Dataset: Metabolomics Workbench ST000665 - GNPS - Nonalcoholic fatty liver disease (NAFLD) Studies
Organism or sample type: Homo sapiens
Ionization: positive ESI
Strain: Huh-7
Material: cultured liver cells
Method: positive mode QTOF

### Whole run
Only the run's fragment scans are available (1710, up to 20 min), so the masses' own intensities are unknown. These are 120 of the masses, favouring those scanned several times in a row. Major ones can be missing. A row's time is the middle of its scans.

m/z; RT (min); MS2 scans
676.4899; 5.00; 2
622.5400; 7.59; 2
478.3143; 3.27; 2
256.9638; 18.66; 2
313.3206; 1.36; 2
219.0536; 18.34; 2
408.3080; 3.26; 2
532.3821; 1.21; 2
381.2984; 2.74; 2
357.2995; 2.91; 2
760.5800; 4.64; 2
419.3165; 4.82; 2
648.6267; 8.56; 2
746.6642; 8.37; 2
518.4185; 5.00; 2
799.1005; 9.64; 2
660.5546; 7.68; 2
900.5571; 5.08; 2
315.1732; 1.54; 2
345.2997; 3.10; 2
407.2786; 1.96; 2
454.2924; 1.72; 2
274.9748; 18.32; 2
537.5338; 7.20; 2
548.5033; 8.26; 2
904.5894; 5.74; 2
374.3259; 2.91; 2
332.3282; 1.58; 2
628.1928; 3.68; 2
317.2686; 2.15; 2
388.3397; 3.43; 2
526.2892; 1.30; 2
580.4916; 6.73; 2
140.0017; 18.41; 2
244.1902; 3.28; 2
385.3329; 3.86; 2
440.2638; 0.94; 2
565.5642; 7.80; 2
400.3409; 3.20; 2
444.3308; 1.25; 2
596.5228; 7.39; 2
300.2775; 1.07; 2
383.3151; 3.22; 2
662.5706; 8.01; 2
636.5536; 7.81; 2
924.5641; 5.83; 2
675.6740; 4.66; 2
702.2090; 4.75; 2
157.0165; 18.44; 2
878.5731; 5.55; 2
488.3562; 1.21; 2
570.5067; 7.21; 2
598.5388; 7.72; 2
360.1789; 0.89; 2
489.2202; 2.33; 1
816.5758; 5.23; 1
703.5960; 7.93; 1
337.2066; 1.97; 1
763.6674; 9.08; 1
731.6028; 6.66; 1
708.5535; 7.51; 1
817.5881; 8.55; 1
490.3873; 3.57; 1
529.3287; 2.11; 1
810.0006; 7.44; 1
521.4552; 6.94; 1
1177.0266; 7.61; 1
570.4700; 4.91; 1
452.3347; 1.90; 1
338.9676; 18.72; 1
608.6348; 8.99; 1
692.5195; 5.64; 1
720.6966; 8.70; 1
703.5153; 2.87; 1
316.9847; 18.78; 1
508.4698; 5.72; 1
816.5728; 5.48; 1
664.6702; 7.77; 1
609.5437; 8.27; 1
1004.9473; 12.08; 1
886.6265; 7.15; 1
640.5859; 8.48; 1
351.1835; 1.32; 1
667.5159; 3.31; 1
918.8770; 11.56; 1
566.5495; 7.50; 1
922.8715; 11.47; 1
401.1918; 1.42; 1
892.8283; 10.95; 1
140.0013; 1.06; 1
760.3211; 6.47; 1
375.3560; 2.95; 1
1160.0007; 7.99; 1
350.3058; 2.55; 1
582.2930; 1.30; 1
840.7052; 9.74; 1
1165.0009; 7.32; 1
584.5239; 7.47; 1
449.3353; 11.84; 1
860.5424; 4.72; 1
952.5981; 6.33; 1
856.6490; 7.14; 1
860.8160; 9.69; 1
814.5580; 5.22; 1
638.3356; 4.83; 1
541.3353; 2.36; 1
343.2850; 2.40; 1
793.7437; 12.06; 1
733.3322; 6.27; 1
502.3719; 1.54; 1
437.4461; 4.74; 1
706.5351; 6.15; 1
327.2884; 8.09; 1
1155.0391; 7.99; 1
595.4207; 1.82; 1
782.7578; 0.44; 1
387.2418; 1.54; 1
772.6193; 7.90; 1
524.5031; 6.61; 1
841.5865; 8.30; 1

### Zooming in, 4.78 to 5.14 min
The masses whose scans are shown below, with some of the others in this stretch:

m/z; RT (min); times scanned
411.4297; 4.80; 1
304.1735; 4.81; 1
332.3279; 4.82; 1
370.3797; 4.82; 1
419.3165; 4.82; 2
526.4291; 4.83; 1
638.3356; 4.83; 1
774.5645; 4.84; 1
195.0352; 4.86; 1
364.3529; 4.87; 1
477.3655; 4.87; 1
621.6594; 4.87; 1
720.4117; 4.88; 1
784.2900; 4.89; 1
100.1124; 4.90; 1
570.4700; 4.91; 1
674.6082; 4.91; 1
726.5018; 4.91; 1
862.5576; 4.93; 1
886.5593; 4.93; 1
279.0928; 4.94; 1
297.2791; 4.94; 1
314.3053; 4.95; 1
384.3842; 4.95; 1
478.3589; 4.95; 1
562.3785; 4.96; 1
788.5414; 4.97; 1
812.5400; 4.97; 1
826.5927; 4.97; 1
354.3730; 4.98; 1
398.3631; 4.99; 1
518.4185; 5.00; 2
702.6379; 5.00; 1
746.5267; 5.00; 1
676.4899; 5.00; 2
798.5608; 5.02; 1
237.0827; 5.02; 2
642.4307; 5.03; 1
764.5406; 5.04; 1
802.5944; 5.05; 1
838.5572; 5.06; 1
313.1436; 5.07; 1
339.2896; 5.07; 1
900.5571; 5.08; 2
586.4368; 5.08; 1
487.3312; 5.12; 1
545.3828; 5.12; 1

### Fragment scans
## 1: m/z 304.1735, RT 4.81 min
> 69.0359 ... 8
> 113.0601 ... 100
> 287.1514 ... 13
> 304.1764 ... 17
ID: Tentatively C=C(C)C(=O)OCCOCCOCCOC(=O)C(=C)C or a related isomer (C14H22O6, [M+NH4]+). (p = 0.52).
Peak assignments: 113.0601: C6H9O2+; 304.1764: C14H26NO6+ precursor
Possible structures for C14H22O6 [M+NH4]+ (probability): 0.47 C=C(C)C(=O)OCCOCCOCCOC(=O)C(=C)C; 0.53 other

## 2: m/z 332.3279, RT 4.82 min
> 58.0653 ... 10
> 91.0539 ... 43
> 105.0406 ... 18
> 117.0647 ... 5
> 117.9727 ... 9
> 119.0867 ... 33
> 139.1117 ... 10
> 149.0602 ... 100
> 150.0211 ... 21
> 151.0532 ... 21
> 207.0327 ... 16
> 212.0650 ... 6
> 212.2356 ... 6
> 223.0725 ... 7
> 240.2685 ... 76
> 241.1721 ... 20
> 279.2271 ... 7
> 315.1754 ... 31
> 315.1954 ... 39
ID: By mass alone: 91.0539 C7H7+, 58.0653 C3H8N+.

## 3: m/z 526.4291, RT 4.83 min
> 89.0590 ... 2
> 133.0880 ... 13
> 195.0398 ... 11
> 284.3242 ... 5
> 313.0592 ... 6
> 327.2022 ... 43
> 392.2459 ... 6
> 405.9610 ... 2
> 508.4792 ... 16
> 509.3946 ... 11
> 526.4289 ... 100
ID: Ion formula probably C27H60NO8+. The call may need more than this one scan.

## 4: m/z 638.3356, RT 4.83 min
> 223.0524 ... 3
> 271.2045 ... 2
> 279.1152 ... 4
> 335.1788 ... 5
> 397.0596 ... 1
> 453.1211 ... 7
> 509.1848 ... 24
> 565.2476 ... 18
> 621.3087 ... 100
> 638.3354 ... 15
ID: Ion formula probably C33H54NO7P2+. (p = 0.59).
Peak assignments: 453.1211: C21H27O7P2+; 509.1848: C25H35O7P2+; 565.2476: C29H43O7P2+; 621.3087: C33H51O7P2+; 638.3354: C33H54NO7P2+ precursor
Possible structures for C33H50O7P2 [M+NH4]+ (probability): 0.39 CC(C)(C)c1ccc(OP2OCC3(CO2)COP(=O)(Oc2ccc(C(C)(C)C)cc2C(C)(C)C)OC3)c(C(C)(C)C)c1; 0.61 other

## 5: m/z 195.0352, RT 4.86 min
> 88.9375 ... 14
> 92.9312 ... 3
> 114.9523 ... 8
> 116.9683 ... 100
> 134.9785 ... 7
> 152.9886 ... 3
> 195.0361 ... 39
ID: Ion formula probably C13H8P+. Possibly formed in the source. Much of the strong signal is not assigned to this ion.

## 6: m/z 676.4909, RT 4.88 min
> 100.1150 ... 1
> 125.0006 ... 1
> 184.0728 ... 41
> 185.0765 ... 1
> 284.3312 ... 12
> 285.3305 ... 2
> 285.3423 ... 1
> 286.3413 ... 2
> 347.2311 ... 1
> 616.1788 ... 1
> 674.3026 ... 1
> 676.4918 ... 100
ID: phosphatidylcholine; PC 28:1; C36H70NO8P; [M+H]+.
Peak assignments: 184.0728: C5H15NO4P+; 284.3312: C19H42N+; 676.4918: C36H71NO8P+ precursor

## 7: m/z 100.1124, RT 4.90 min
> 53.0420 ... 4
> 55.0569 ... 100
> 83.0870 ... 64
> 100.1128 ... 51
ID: Composition C6H14N+; not identified further.

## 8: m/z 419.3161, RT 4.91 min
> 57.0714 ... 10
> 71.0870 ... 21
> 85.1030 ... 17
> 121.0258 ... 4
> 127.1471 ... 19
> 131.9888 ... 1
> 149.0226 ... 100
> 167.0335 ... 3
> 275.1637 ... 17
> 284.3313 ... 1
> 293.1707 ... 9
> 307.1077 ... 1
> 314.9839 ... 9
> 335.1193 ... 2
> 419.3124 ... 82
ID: Ion formula probably C26H43O4+. The call may need more than this one scan. (p = 0.57).
Peak assignments: 127.1471: C9H19+; 149.0226: C8H5O3+; 275.1637: C17H23O3+; 419.3124: C26H43O4+ precursor

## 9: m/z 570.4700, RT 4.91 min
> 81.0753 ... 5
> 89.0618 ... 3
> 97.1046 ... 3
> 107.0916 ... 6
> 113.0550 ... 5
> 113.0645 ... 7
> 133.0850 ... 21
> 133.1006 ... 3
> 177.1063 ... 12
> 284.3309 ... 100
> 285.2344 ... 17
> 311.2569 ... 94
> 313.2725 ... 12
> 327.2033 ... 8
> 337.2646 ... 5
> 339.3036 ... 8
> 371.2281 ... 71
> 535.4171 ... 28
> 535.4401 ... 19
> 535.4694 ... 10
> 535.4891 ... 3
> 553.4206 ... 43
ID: Ion formula probably C33H64NO6+. (p = 0.55).
Peak assignments: 284.3309: C19H42N+; 311.2569: C19H35O3+; 313.2725: C19H37O3+

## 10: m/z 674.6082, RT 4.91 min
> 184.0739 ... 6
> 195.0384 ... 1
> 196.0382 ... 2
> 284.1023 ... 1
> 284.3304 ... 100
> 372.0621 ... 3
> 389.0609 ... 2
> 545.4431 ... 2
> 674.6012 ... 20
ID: Ranked ion formulas (unconfirmed): C43H80NO4+ 0.36.

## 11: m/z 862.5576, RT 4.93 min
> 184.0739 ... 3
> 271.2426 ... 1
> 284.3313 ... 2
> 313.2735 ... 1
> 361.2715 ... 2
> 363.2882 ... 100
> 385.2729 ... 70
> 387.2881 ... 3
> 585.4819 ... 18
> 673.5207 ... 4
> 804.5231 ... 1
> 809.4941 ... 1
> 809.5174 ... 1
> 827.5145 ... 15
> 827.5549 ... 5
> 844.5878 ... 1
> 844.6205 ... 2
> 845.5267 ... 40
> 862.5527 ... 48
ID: Ion formula probably C48H81NO10P+.
Peak assignments: 363.2882: C23H39O3+; 845.5267: C48H78O10P+; 862.5527: C48H81NO10P+ precursor

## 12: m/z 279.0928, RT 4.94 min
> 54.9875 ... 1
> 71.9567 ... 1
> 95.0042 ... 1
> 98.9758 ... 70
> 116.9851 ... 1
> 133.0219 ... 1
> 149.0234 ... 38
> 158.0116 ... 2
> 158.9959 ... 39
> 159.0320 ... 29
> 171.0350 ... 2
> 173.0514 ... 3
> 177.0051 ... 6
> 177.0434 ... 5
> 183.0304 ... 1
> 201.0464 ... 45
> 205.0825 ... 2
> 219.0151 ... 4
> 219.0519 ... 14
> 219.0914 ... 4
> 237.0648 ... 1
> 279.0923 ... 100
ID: Composition C18H16OP+; not identified further. Much of the strong signal is not assigned to this ion.

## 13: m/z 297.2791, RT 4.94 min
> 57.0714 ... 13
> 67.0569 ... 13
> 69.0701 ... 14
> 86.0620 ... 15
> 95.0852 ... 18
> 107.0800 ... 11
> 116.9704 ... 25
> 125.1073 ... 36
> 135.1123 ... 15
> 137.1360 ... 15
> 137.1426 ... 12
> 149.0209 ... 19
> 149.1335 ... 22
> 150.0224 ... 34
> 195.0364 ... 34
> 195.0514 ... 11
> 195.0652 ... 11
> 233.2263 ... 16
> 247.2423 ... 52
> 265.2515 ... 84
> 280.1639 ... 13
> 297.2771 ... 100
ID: Likely the lipid FA 18:1 methyl ester (C19H36O2, [M+H]+).

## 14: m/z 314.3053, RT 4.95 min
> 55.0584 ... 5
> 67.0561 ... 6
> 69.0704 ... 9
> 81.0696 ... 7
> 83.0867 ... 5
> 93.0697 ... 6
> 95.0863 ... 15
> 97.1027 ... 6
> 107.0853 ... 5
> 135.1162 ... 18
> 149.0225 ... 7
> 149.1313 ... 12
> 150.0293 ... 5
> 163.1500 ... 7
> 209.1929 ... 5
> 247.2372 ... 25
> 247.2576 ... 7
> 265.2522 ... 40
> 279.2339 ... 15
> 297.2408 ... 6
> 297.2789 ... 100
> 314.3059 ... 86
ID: Comes out with scan 13, and together they fit one molecule, C19H36O2, as [M+H]+ there and [M+NH4]+ here. Tentatively the lipid FA 18:1 methyl ester (C19H36O2, [M+NH4]+). (p = 0.70).
Peak assignments: 69.0704: C5H9+; 81.0696: C6H9+; 93.0697: C7H9+; 95.0863: C7H11+; 107.0853: C8H11+; 135.1162: C10H15+; 149.1313: C11H17+; 265.2522: C18H33O+; 297.2789: C19H37O2+; 314.3059: C19H40NO2+ precursor

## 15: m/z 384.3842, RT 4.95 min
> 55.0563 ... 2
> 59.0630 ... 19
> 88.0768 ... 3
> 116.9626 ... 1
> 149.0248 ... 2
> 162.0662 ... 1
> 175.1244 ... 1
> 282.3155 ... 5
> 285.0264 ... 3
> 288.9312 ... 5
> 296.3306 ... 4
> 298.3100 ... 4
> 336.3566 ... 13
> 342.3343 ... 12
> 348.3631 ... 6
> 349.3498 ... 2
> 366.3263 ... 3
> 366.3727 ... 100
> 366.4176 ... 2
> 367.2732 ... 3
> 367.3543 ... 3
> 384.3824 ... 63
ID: Ion formula probably C24H50NO2+. (p = 0.79).
Peak assignments: 282.3155: C19H40N+; 296.3306: C20H42N+; 342.3343: C21H44NO2+; 348.3631: C24H46N+; 366.3727: C24H48NO+; 384.3824: C24H50NO2+ precursor

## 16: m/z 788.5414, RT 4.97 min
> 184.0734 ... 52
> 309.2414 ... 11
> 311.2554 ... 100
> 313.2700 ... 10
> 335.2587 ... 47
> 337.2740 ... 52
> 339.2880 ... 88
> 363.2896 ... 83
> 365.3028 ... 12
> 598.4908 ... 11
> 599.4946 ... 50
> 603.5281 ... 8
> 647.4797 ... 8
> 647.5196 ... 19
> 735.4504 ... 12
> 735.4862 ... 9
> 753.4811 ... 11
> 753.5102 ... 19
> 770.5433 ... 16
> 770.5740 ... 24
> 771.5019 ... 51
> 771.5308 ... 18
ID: Composition C42H79NO10P+; not identified further. (p = 0.92).
Peak assignments: 184.0734: C5H15NO4P+; 309.2414: C19H33O3+; 335.2587: C21H35O3+; 337.2740: C21H37O3+; 339.2880: C21H39O3+; 363.2896: C23H39O3+; 365.3028: C23H41O3+; 647.4797: C39H68O5P+; 753.5102: C42H74O9P+

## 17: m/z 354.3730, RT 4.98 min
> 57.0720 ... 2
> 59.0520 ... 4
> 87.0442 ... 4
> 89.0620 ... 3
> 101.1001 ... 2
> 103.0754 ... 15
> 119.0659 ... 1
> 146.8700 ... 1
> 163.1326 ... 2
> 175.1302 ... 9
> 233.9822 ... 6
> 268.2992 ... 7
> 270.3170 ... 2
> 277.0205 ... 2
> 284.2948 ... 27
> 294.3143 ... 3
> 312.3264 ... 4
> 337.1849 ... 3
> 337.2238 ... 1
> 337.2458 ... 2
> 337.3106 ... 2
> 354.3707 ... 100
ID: Ion C23H48NO+, likely [M+H]+ of C23H47NO; structure open.

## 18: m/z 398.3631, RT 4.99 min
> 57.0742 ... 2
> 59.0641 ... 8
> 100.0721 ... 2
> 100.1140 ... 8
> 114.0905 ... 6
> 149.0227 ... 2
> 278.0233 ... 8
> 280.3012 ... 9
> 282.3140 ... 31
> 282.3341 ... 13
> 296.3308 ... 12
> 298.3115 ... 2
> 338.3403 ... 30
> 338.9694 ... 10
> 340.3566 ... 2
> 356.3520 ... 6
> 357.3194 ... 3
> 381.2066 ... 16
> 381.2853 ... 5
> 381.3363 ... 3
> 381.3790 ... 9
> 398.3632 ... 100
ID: Ion formula probably C24H48NO3+. (p = 0.55).
Peak assignments: 114.0905: C6H12NO+; 280.3012: C19H38N+; 282.3140: C19H40N+; 296.3308: C20H42N+; 298.3115: C19H40NO+; 338.3403: C22H44NO+; 340.3566: C22H46NO+; 356.3520: C22H46NO2+; 381.3363: C24H45O3+; 398.3632: C24H48NO3+ precursor

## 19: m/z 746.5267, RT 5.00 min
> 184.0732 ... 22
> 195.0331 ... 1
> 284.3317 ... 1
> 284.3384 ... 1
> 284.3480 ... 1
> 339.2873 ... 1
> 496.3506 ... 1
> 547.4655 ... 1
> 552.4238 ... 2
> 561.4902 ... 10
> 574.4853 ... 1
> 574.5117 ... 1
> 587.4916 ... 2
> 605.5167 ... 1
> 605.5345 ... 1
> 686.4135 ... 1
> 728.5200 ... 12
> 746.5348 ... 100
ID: Tentatively the lipid PC 32:2;O (C40H76NO9P, [M+H]+). (p = 0.66).
Peak assignments: 184.0732: C5H15NO4P+; 552.4238: C32H58NO6+; 574.4853: C36H64NO4+; 728.5200: C40H75NO8P+; 746.5348: C40H77NO9P+ precursor

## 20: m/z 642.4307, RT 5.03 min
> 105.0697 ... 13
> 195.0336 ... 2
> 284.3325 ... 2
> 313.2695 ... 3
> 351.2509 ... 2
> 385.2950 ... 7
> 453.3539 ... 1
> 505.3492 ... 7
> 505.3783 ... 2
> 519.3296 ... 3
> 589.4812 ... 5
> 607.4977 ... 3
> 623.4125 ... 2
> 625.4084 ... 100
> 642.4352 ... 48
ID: Ion formula probably C38H60NO7+. (p = 0.51).
Peak assignments: 105.0697: C8H9+; 385.2950: C22H41O5+; 505.3492: C30H49O6+; 625.4084: C38H57O7+; 642.4352: C38H60NO7+ precursor
Possible structures for C38H56O7 [M+NH4]+ (probability): 0.10 CCCCCCCCCCCCCCCC(=O)OCC(O)C1OC(c2ccc(C)cc2)OC2COC(c3ccc(C)cc3)OC21 (in silico); 0.90 other

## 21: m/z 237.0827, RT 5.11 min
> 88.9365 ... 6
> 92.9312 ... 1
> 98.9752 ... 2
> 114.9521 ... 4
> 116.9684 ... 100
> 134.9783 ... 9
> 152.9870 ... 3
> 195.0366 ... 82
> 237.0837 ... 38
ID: Likely inorganic or metal-containing ion. (p = 0.93)

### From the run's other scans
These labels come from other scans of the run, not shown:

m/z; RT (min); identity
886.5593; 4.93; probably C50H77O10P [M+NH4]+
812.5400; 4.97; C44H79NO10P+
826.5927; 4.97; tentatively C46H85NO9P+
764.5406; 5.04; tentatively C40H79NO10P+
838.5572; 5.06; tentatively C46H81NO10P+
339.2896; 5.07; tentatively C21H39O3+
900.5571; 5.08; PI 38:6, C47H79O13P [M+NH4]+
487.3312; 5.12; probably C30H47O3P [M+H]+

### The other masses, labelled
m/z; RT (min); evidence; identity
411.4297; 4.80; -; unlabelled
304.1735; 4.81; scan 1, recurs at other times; tentatively C=C(C)C(=O)OCCOCCOCCOC(=O)C(=C)C or an isomer, C14H22O6 [M+NH4]+, usually a lab contaminant (perhaps background, or a peak's tail)
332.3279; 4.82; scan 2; unlabelled
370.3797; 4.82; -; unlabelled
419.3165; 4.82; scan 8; tentatively C26H43O4+
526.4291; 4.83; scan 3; tentatively C27H60NO8+
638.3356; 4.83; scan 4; tentatively C33H54NO7P2+
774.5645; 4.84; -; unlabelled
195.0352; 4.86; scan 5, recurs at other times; tentatively C13H8P+ (the spectrum may be mixed) (perhaps background, or a peak's tail)
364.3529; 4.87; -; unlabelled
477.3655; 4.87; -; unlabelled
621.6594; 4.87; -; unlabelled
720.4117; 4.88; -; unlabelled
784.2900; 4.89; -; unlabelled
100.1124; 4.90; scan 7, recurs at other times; probably C6H14N+ (perhaps background, or a peak's tail)
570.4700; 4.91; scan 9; tentatively C33H64NO6+
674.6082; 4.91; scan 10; unlabelled
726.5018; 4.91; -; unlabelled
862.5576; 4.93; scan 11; tentatively C48H81NO10P+
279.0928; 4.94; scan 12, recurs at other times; probably C18H16OP+ (the spectrum may be mixed) (perhaps background, or a peak's tail)
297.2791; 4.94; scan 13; likely FA 18:1 methyl ester, C19H36O2 [M+H]+
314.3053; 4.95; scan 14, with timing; probably [M+NH4]+ of the molecule that gives 297.2791 (likely FA 18:1 methyl ester)
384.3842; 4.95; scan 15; tentatively C24H50NO2+
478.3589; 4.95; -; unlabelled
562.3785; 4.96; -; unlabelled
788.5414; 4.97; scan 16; C42H79NO10P+
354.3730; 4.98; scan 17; probably C23H47NO [M+H]+
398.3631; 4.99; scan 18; tentatively C24H48NO3+
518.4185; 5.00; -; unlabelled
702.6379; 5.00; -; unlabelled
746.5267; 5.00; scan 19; tentatively PC 32:2;O, C40H76NO9P [M+H]+
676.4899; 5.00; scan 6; PC 28:1, C36H70NO8P [M+H]+
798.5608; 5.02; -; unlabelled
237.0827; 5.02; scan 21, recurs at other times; probably an inorganic or metal-containing ion (perhaps background, or a peak's tail)
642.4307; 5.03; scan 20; tentatively C38H60NO7+
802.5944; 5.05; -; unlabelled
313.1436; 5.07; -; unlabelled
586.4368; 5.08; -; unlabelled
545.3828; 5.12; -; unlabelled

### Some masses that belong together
- At 4.94 min, 2 masses probably come from one molecule, likely FA 18:1 methyl ester (C19H36O2): 297.2791 [M+H]+ and 314.3053 [M+NH4]+.